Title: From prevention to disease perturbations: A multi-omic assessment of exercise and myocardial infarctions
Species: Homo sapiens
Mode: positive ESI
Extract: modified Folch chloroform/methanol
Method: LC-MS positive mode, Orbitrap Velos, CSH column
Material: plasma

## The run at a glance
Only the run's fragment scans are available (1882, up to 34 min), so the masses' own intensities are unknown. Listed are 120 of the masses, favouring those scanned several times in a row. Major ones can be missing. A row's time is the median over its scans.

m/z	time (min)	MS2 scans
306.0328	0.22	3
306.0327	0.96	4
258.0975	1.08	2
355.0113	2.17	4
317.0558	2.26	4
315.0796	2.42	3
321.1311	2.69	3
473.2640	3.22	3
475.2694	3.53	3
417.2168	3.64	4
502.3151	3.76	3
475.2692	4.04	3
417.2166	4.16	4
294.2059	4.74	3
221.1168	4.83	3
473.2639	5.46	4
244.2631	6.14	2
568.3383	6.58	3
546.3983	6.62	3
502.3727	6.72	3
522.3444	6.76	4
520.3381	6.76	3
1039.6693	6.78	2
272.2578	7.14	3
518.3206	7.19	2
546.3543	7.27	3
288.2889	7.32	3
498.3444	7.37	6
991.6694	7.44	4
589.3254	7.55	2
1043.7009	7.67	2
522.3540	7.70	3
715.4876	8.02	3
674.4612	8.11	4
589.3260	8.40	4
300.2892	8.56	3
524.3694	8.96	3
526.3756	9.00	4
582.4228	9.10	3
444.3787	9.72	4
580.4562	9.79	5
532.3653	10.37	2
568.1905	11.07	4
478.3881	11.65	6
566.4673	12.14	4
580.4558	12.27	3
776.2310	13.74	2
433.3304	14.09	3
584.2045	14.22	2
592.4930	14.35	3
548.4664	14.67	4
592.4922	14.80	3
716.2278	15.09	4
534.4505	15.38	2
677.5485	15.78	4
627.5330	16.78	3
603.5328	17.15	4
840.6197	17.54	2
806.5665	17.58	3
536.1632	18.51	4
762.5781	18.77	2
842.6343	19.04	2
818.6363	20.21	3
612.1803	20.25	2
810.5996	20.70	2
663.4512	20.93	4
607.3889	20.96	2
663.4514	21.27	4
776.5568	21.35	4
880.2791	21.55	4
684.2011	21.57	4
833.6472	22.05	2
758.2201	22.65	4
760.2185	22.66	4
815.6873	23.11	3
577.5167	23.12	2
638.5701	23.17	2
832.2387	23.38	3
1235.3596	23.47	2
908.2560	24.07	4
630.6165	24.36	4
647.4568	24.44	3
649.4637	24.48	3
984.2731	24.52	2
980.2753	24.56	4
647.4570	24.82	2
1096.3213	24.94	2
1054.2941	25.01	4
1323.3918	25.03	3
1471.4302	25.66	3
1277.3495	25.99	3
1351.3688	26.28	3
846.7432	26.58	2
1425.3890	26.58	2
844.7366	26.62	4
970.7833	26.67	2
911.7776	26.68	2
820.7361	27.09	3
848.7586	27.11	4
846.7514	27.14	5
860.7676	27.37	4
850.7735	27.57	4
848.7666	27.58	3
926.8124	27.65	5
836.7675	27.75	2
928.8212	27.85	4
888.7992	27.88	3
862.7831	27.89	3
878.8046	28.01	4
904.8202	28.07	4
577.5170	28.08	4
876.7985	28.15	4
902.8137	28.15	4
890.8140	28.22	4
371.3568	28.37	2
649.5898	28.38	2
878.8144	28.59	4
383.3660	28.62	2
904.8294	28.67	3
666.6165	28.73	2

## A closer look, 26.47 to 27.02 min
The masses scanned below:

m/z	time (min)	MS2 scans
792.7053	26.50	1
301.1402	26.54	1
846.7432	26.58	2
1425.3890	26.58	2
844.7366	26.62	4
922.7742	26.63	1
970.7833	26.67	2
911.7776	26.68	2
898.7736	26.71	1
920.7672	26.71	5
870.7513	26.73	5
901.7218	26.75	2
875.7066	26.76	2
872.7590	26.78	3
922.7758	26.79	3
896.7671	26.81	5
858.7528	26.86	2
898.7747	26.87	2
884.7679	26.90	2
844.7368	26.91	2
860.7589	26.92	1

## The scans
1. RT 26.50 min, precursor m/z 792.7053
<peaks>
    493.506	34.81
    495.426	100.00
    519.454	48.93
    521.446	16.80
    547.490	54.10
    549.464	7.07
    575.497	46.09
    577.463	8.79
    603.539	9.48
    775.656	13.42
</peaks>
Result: The ion is C49H94NO6+.

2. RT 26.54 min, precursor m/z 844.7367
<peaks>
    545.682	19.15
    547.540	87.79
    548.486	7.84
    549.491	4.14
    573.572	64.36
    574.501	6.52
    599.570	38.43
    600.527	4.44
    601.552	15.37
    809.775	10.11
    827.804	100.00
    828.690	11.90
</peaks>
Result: The ion is C53H98NO6+. A better scan would help confirm this.

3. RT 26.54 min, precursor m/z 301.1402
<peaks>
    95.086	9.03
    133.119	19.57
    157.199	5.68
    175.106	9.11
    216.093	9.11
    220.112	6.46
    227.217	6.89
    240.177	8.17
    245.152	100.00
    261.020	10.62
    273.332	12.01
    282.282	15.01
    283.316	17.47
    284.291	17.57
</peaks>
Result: Best ion formula, uncertain: C16H22NaO4+. Estimated probability 0.54.
Annotated peaks:
  95.086: C7H11+

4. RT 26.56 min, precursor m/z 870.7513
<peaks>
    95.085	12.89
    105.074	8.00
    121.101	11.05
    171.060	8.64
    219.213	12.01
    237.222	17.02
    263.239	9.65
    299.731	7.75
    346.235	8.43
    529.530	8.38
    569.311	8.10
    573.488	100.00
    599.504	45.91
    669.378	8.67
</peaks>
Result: Level 3: TG 52:5 | C55H96O6 | [M+NH4]+. Sum composition; the individual chains are not resolved.
Annotated peaks:
  599.504: C39H67O4+
  573.488: C37H65O4+
  121.101: C9H13+
  95.085: C7H11+

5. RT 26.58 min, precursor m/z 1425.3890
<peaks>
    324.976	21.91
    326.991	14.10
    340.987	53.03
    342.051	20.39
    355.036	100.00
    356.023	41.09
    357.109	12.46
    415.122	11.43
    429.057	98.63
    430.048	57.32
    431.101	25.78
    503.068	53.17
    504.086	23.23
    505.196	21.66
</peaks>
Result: Likely siloxane background ion. A better scan would help confirm this. Estimated probability 0.93.

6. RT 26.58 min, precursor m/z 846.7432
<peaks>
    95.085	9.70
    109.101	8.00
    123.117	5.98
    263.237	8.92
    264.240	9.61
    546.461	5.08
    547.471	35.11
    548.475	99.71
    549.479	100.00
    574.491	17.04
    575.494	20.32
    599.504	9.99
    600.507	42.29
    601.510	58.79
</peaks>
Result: The ion is C53H98NO6+. The selected precursor is its M+2 isotope peak.

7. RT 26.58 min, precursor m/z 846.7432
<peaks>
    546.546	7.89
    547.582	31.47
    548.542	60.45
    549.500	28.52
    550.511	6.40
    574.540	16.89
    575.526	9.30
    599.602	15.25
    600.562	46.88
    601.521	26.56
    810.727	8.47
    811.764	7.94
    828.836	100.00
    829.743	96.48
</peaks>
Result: Best ion formula, uncertain: C53H98NO6+. The selected precursor is its M+2 isotope peak.

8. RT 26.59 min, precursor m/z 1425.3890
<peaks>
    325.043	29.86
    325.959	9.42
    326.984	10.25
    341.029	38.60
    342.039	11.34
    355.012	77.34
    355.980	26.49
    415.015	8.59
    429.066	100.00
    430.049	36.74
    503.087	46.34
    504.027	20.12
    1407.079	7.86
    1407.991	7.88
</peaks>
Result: Likely siloxane background ion. A better scan would help confirm this. Estimated probability 0.93.

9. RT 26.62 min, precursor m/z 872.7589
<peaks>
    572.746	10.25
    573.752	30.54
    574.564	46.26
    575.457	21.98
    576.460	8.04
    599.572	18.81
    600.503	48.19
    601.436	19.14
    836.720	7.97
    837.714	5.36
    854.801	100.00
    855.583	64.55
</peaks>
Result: Best ion formula, uncertain: C55H100NO6+. The selected precursor is its M+2 isotope peak.

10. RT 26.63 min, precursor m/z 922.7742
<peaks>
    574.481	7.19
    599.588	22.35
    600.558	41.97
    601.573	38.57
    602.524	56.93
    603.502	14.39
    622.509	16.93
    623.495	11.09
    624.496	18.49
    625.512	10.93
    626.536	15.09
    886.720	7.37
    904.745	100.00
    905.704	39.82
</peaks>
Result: Best ion formula, uncertain: C59H102NO6+. The selected precursor is its M+2 isotope peak.

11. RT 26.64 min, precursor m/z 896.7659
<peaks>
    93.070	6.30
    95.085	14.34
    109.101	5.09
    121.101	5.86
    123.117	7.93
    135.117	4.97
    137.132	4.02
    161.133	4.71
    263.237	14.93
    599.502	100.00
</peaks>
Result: [M+NH4]+ of TG 54:6, C57H98O6 (rule-based lipid annotation).
Annotated peaks:
  599.502: C39H67O4+
  263.237: C18H31O+
  161.133: C12H17+
  137.132: C10H17+
  135.117: C10H15+
  123.117: C9H15+
  121.101: C9H13+
  109.101: C8H13+
  95.085: C7H11+
  93.070: C7H9+

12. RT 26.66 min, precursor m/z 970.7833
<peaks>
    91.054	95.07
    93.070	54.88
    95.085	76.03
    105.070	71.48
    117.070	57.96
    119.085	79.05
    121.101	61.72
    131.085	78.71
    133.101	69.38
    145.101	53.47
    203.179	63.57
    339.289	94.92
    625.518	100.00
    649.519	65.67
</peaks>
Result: [M+NH4]+ of TG 60:11, C63H100O6 (rule-based lipid annotation).
Annotated peaks:
  649.519: C43H69O4+
  625.518: C41H69O4+
  339.289: C21H39O3+
  203.179: C15H23+
  145.101: C11H13+
  133.101: C10H13+
  131.085: C10H11+
  121.101: C9H13+
  119.085: C9H11+
  117.070: C9H9+
  105.070: C8H9+
  95.085: C7H11+
  93.070: C7H9+
  91.054: C7H7+

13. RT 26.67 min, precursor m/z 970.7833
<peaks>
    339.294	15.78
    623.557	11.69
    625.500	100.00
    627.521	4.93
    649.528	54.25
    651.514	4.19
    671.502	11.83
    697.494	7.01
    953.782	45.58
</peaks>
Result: The ion is C63H104NO6+. Estimated probability 1.00.
Annotated peaks:
  953.782: C63H103NO5+•
  671.502: C45H67O4+
  651.514: C46H67O2+
  649.528: C39H71NO6+•
  623.557: C46H71+

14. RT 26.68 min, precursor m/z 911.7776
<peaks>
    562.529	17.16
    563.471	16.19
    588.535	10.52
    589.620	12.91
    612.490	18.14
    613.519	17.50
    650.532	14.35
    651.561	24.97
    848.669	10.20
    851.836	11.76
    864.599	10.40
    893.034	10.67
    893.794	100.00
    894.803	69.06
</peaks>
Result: The ion is C57H103N2O6+. This ion alone may not settle the call.

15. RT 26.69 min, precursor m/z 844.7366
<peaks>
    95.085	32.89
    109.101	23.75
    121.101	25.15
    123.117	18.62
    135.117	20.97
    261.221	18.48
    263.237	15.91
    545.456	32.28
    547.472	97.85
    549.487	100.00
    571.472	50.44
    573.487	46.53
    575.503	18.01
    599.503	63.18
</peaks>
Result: Level 3: TG 50:4 | C53H94O6 | [M+NH4]+. Only the total of carbons and double bonds is known.
Annotated peaks:
  599.503: C39H67O4+
  575.503: C37H67O4+
  573.487: C37H65O4+
  571.472: C37H63O4+
  549.487: C35H65O4+
  547.472: C35H63O4+
  545.456: C35H61O4+
  263.237: C18H31O+
  261.221: C18H29O+
  135.117: C10H15+
  123.117: C9H15+
  121.101: C9H13+
  109.101: C8H13+
  95.085: C7H11+

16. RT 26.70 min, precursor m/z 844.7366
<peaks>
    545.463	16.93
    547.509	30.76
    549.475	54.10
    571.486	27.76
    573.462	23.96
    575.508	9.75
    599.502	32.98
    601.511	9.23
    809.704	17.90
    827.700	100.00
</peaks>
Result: The ion is C53H98NO6+.

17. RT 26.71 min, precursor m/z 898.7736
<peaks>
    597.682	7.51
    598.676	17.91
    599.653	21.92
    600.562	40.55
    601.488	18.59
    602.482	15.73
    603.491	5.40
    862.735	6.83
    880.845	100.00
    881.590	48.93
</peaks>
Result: Best ion formula, uncertain: C57H102NO6+. The selected precursor is its M+2 isotope peak.

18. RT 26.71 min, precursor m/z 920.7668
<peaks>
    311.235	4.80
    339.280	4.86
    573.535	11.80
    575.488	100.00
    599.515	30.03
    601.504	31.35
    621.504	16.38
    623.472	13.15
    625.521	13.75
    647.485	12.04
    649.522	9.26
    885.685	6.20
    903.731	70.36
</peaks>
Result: The ion is C59H102NO6+. A better scan would help confirm this.

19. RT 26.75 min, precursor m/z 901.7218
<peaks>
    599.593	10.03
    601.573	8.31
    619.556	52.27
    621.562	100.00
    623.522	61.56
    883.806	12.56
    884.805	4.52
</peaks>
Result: Comes out with scan 11, and the two masses fit one molecule, C57H98O6, as [M+NH4]+ there and [M+Na]+ here. That would make the ion C57H98NaO6+.
Annotated peaks:
  621.562: C43H73O2+
  601.573: C44H73+

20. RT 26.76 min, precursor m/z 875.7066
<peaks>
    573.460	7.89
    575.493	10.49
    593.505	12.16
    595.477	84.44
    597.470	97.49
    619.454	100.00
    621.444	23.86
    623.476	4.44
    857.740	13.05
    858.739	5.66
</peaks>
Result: Elutes with scan 4, and the two masses fit one molecule, C55H96O6, as [M+NH4]+ there and [M+Na]+ here. The ion is then C55H96NaO6+.

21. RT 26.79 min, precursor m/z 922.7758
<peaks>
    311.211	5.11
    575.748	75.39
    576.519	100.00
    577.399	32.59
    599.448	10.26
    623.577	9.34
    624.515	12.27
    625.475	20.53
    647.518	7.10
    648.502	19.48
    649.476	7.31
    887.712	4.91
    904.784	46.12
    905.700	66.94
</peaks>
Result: Best ion formula, uncertain: C59H102NO6+. The selected precursor is its M+2 isotope peak.

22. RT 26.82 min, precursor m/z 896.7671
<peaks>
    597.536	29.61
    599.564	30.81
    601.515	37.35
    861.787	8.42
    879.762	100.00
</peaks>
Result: The ion is C57H102NO6+.

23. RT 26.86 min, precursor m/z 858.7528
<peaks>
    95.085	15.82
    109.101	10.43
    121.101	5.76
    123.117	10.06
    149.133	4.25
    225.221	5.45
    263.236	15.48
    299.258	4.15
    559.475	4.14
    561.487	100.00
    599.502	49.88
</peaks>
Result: triacylglycerol; TG 51:4; C54H96O6; [M+NH4]+.
Annotated peaks:
  599.502: C39H67O4+
  561.487: C36H65O4+
  299.258: C18H35O3+
  263.236: C18H31O+
  225.221: C15H29O+
  149.133: C11H17+
  123.117: C9H15+
  121.101: C9H13+
  109.101: C8H13+
  95.085: C7H11+

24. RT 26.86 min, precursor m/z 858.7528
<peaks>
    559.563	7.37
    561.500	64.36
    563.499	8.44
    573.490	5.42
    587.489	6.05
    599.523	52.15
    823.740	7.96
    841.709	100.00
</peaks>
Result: Best ion formula, uncertain: C54H100NO6+. A better scan would help confirm this.

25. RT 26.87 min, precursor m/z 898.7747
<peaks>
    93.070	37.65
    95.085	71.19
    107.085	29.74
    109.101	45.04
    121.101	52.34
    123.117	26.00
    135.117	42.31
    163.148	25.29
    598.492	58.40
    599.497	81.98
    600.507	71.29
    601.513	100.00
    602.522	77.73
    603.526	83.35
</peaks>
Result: The ion is C57H102NO6+. The selected precursor is its M+2 isotope peak.

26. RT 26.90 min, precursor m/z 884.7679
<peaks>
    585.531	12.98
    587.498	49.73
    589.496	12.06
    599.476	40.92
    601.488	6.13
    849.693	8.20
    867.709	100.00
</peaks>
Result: Best ion formula, uncertain: C56H102NO6+. Some main peaks are unassigned, so the spectrum may be mixed.

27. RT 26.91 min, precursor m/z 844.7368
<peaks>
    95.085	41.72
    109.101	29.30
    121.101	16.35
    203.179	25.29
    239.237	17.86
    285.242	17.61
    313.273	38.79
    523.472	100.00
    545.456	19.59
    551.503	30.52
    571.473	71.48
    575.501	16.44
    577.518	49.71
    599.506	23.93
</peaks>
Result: [M+NH4]+ of TG 50:4, C53H94O6 (rule-based lipid annotation).
Annotated peaks:
  577.518: C37H69O4+
  575.501: C37H67O4+
  571.473: C37H63O4+
  551.503: C35H67O4+
  545.456: C35H61O4+
  523.472: C33H63O4+
  313.273: C19H37O3+
  285.242: C17H33O3+
  239.237: C16H31O+
  203.179: C15H23+
  121.101: C9H13+
  109.101: C8H13+
  95.085: C7H11+

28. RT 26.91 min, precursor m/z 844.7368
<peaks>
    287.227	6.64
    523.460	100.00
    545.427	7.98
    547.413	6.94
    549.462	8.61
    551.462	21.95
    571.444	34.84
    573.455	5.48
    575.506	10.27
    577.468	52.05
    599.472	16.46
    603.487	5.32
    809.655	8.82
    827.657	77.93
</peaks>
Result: Best ion formula, uncertain: C53H98NO6+.

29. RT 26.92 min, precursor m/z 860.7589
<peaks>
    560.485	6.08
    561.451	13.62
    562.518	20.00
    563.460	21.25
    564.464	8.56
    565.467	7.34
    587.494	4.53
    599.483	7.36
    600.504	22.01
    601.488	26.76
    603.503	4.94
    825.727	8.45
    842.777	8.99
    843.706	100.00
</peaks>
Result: The ion is C54H100NO6+. The selected precursor is its M+2 isotope peak.

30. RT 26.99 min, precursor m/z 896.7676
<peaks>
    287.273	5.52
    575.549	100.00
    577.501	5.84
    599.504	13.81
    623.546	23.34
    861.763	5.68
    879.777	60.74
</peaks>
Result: The ion is C57H102NO6+.

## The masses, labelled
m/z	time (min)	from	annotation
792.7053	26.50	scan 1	probably C49H94NO6+
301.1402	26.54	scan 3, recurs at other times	tentatively C16H22NaO4+ (perhaps background, or a peak's tail)
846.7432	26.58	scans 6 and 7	perhaps an isotope peak of C53H98NO6+
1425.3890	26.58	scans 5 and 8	probably a siloxane background ion
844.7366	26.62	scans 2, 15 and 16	TG 50:4, C53H94O6 [M+NH4]+
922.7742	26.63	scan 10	perhaps an isotope peak of C59H102NO6+
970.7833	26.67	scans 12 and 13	TG 60:11, C63H100O6 [M+NH4]+
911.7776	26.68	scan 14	probably C57H103N2O6+
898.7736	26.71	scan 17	perhaps an isotope peak of C57H102NO6+
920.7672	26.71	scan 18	probably C59H102NO6+
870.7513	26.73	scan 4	TG 52:5, C55H96O6 [M+NH4]+
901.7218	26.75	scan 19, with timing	probably [M+Na]+ of the molecule that gives 896.7671 (TG 54:6)
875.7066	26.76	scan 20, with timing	probably [M+Na]+ of the molecule that gives 870.7513 (TG 52:5)
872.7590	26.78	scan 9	perhaps an isotope peak of C55H100NO6+
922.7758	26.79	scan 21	perhaps an isotope peak of C59H102NO6+
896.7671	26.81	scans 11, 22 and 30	TG 54:6, C57H98O6 [M+NH4]+
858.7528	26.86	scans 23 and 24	TG 51:4, C54H96O6 [M+NH4]+
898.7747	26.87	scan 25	perhaps an isotope peak of C57H102NO6+
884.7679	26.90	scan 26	tentatively C56H102NO6+ (the spectrum may be mixed)
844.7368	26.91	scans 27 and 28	TG 50:4, C53H94O6 [M+NH4]+
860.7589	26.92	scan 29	perhaps an isotope peak of C54H100NO6+

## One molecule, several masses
- At 26.73 min, 2 masses probably come from one molecule, TG 52:5 (C55H96O6): 870.7513 [M+NH4]+ and 875.7066 [M+Na]+.
- At 26.81 min, 2 masses probably come from one molecule, TG 54:6 (C57H98O6): 896.7671 [M+NH4]+ and 901.7218 [M+Na]+.